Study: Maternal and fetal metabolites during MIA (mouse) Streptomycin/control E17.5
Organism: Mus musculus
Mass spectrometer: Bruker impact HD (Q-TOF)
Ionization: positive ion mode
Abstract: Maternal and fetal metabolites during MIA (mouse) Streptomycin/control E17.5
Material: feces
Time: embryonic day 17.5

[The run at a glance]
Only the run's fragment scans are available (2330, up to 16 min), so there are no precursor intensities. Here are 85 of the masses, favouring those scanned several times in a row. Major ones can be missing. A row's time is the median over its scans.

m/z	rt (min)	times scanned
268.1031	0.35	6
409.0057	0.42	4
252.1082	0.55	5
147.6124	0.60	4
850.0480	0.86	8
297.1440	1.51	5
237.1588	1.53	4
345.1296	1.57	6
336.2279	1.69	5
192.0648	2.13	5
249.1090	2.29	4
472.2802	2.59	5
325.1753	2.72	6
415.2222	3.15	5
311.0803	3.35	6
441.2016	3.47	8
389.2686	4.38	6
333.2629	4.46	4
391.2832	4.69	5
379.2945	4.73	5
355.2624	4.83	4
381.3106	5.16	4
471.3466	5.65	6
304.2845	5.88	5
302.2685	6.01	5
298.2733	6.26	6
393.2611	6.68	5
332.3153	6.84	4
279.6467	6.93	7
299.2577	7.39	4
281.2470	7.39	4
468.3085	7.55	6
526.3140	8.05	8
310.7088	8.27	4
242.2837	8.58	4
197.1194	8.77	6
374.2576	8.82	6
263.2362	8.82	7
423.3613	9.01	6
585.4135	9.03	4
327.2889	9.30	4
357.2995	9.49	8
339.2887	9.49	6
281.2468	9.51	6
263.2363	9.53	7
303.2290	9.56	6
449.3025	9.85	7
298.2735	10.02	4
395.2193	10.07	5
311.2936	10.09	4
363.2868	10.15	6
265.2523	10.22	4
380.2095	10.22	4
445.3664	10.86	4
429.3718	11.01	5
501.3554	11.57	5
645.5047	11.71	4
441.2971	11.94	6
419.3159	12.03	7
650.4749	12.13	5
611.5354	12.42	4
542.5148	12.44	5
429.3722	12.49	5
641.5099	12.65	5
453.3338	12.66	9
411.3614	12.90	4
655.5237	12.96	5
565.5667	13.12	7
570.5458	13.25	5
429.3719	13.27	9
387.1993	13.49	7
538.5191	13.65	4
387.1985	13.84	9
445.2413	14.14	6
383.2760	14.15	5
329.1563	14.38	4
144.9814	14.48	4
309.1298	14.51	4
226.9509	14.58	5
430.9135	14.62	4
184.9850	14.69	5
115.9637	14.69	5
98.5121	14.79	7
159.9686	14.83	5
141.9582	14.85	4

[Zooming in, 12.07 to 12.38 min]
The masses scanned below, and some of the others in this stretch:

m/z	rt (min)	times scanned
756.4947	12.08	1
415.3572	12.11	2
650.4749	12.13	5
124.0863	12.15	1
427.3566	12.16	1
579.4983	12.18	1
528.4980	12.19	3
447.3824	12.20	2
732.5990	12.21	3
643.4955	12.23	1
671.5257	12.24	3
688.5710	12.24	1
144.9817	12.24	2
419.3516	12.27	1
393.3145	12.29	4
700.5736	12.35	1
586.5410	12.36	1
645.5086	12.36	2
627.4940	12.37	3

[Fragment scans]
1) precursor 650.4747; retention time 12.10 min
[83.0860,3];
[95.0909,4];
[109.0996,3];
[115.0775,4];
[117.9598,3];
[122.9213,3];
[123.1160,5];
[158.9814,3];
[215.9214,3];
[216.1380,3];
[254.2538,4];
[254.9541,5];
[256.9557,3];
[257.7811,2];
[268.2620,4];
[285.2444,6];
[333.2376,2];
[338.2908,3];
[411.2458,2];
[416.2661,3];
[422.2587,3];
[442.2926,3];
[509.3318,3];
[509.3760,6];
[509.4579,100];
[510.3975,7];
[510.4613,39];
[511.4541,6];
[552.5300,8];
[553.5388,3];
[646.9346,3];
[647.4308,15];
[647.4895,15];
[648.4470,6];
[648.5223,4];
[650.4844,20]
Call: PE 29:0, C34H68NO8P, [M+H]+; phosphatidylethanolamine by its class-specific fragments. Sum composition; the individual chains are not resolved.
Fragment ions: 123.1160 = C9H15+

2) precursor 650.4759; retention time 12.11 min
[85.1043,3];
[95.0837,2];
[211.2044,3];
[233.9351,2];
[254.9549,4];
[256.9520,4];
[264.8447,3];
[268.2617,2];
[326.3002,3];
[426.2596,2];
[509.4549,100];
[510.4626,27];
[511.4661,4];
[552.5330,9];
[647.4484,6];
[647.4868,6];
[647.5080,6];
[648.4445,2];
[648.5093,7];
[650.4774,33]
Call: [M+H]+ of PE 29:0, C34H68NO8P (rule-based lipid annotation).
Fragment ions: 509.4549 = C32H61O4+; 650.4774 = C34H69NO8P+ precursor

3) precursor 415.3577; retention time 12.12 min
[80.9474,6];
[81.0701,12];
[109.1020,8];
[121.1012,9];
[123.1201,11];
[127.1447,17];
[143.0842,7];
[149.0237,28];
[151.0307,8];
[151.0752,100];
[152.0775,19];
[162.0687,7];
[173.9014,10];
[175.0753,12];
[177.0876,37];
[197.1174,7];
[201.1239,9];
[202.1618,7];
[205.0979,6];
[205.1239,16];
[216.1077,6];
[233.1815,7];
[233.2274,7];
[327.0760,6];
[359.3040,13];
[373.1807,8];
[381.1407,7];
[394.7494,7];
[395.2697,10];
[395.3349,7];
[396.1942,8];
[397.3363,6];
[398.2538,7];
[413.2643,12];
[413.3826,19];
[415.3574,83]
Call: Tentative composition C28H47O2+. This scan alone may not settle the call.

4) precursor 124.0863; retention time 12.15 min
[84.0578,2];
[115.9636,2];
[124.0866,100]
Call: Tentative composition C6H10N3+. This scan alone may not settle the call.

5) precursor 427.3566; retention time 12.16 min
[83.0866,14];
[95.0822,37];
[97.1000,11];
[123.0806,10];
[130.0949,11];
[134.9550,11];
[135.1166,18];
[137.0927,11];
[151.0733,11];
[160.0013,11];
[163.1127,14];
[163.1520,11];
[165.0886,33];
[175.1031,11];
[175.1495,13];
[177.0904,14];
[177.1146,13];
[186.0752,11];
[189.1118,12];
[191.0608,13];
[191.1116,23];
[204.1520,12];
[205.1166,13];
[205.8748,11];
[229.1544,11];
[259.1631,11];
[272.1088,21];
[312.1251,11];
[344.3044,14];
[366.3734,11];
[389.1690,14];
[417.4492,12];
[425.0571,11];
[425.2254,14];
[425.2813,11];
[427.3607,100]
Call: Fragments with one fitting formula: 135.1166 C10H15+, 123.0806 C8H11O+.

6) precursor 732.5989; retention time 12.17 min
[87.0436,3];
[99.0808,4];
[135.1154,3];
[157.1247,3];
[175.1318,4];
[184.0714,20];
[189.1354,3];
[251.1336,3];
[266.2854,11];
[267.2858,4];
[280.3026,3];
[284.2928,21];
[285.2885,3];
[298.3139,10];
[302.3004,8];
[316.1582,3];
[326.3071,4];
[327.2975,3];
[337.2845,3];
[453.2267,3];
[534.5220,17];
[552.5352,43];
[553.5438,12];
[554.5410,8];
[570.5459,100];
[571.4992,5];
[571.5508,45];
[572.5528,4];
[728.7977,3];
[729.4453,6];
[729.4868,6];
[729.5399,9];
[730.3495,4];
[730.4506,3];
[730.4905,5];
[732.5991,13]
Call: Ion C41H82NO9+, likely [M+H]+ of C41H81NO9; structure open.
Fragment ions: 284.2928 = C18H38NO+; 534.5220 = C35H68NO2+; 552.5352 = C35H70NO3+; 570.5459 = C35H72NO4+; 732.5991 = C41H82NO9+ precursor

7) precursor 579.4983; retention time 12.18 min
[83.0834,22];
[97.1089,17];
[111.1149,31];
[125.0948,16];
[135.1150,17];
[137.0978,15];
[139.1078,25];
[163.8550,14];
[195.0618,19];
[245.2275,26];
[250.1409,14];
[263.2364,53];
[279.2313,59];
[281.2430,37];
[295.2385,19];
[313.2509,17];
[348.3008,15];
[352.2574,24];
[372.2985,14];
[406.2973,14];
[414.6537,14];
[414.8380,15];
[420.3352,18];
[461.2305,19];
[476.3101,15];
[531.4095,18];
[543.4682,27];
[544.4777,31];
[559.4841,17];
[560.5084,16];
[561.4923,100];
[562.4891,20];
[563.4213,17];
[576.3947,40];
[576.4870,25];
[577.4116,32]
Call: Tentative composition C36H67O5+. Some main peaks are unassigned, so the spectrum may be mixed.

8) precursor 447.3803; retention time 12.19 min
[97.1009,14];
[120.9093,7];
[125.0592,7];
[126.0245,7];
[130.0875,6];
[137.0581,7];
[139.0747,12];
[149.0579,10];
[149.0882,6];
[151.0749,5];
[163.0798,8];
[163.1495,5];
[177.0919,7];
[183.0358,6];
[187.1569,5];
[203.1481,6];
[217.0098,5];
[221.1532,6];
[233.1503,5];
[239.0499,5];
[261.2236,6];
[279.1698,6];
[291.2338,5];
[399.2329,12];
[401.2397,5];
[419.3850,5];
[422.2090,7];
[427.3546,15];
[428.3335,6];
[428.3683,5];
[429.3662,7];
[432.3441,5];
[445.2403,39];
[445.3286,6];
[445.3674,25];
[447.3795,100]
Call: Losses from the precursor: CO to 419.3850. Fragments with one fitting formula: 97.1009 C7H13+.

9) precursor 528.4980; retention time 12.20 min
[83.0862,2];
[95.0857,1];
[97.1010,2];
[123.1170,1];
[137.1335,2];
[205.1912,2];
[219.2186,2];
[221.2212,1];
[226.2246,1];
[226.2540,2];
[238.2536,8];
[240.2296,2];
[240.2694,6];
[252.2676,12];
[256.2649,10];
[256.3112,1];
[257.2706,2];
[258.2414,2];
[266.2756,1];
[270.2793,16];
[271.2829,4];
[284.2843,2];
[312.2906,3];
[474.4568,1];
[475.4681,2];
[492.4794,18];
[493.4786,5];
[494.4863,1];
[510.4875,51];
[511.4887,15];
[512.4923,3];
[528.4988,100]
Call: A weak lead: Cer 32:0;O3, C32H65NO4, [M+H]+. This scan alone may not settle the call.
Fragment ions: 97.1010 = C7H13+; 252.2676 = C17H34N+; 270.2793 = C17H36NO+; 510.4875 = C32H64NO3+ (loss of H2O); 528.4988 = C32H66NO4+ precursor

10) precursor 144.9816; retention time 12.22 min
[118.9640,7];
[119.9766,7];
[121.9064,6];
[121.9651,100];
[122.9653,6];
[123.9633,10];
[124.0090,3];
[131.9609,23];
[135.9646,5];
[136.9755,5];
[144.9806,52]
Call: Likely inorganic or metal-containing ion.

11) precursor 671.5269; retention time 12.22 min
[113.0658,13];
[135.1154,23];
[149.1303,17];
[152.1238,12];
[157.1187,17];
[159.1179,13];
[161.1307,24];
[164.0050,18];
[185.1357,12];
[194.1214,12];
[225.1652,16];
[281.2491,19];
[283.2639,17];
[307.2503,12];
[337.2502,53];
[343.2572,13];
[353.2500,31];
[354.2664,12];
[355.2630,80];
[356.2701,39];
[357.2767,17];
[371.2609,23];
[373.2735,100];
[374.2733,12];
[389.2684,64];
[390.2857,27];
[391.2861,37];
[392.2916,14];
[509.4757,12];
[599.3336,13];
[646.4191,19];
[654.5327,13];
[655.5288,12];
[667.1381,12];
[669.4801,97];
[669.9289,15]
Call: Tentative composition C42H71O6+. This scan alone may not settle the call.

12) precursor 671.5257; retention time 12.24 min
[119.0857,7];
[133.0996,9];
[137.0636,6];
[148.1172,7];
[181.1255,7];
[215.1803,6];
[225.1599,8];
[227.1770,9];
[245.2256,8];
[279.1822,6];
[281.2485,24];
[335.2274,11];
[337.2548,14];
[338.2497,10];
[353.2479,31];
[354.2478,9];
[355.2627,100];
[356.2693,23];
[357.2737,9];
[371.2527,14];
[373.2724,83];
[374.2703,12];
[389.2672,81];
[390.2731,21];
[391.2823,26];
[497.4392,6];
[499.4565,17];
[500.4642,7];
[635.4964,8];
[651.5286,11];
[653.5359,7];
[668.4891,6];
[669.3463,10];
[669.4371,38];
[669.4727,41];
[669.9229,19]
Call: Tentative composition C42H71O6+.
Fragment ions: 119.0857 = C9H11+; 245.2256 = C18H29+; 353.2479 = C24H33O2+; 355.2627 = C24H35O2+; 356.2693 = C24H36O2+•; 373.2724 = C24H37O3+; 389.2672 = C24H37O4+; 391.2823 = C24H39O4+

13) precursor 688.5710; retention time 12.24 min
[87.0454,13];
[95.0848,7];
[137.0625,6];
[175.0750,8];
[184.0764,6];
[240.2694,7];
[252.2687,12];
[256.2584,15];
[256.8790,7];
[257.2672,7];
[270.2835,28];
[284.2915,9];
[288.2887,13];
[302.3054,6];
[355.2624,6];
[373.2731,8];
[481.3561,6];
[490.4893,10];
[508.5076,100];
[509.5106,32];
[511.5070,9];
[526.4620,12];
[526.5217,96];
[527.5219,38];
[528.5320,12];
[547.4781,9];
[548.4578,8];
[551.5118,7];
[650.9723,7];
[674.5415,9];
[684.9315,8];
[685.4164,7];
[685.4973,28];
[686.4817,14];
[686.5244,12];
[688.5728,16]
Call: Losses from the precursor: C6H12O6 to 508.5076. Fragments with one fitting formula: 95.0848 C7H11+.

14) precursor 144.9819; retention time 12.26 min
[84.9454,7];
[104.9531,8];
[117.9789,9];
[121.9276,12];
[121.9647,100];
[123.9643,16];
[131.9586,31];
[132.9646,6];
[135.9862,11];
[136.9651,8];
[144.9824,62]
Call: Likely inorganic or metal-containing ion.

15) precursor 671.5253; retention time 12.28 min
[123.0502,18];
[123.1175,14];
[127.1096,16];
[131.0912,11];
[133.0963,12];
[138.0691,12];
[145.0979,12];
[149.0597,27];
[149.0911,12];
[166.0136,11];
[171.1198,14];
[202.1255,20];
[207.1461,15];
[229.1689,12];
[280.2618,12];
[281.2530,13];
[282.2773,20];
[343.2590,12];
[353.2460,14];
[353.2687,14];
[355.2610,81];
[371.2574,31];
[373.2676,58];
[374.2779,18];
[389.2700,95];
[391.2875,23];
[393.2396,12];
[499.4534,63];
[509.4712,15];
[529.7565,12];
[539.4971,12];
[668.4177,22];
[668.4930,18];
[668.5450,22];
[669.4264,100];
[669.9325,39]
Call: Tentative composition C42H71O6+. This scan alone may not settle the call.

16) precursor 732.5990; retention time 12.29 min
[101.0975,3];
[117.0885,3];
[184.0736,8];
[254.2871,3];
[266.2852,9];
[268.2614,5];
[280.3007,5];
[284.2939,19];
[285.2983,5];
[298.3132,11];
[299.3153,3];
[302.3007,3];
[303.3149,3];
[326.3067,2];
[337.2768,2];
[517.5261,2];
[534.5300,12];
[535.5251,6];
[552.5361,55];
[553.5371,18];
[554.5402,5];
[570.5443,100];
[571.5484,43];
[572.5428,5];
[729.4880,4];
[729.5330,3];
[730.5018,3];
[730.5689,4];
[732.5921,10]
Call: Losses from the precursor: C6H10O5 to 570.5443, C6H12O6 to 552.5361.

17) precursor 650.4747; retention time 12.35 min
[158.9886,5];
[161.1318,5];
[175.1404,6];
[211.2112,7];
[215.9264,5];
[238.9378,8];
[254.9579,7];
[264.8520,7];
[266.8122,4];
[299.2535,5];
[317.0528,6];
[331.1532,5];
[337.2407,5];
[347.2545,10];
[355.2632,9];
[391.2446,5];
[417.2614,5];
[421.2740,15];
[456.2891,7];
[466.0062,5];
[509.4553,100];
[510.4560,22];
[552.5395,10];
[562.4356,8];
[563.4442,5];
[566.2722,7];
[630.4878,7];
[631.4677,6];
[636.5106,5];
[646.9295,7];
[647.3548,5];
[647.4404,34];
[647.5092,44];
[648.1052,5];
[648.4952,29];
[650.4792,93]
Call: [M+H]+ of PE 29:0, C34H68NO8P (rule-based lipid annotation).
Fragment ions: 161.1318 = C12H17+; 355.2632 = C24H35O2+; 417.2614 = C18H42O8P+; 509.4553 = C32H61O4+; 650.4792 = C34H69NO8P+ precursor

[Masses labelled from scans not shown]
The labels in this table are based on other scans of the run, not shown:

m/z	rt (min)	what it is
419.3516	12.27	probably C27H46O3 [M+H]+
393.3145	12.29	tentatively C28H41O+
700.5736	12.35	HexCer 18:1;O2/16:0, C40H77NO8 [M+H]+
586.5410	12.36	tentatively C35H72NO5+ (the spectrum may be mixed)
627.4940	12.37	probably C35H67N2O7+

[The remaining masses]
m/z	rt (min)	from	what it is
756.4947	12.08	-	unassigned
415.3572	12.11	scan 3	tentatively C28H47O2+
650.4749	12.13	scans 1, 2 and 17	PE 29:0, C34H68NO8P [M+H]+
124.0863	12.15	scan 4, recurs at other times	tentatively C6H10N3+ (perhaps background, or a peak's tail)
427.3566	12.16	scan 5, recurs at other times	unassigned (perhaps background, or a peak's tail)
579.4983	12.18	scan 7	tentatively C36H67O5+ (the spectrum may be mixed)
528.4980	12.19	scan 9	tentatively Cer 32:0;O3, C32H65NO4 [M+H]+
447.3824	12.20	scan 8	unassigned
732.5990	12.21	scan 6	probably C41H81NO9 [M+H]+
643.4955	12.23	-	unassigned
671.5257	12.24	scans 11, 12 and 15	tentatively C42H71O6+
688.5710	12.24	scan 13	unassigned
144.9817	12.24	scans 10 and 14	probably an inorganic or metal-containing ion
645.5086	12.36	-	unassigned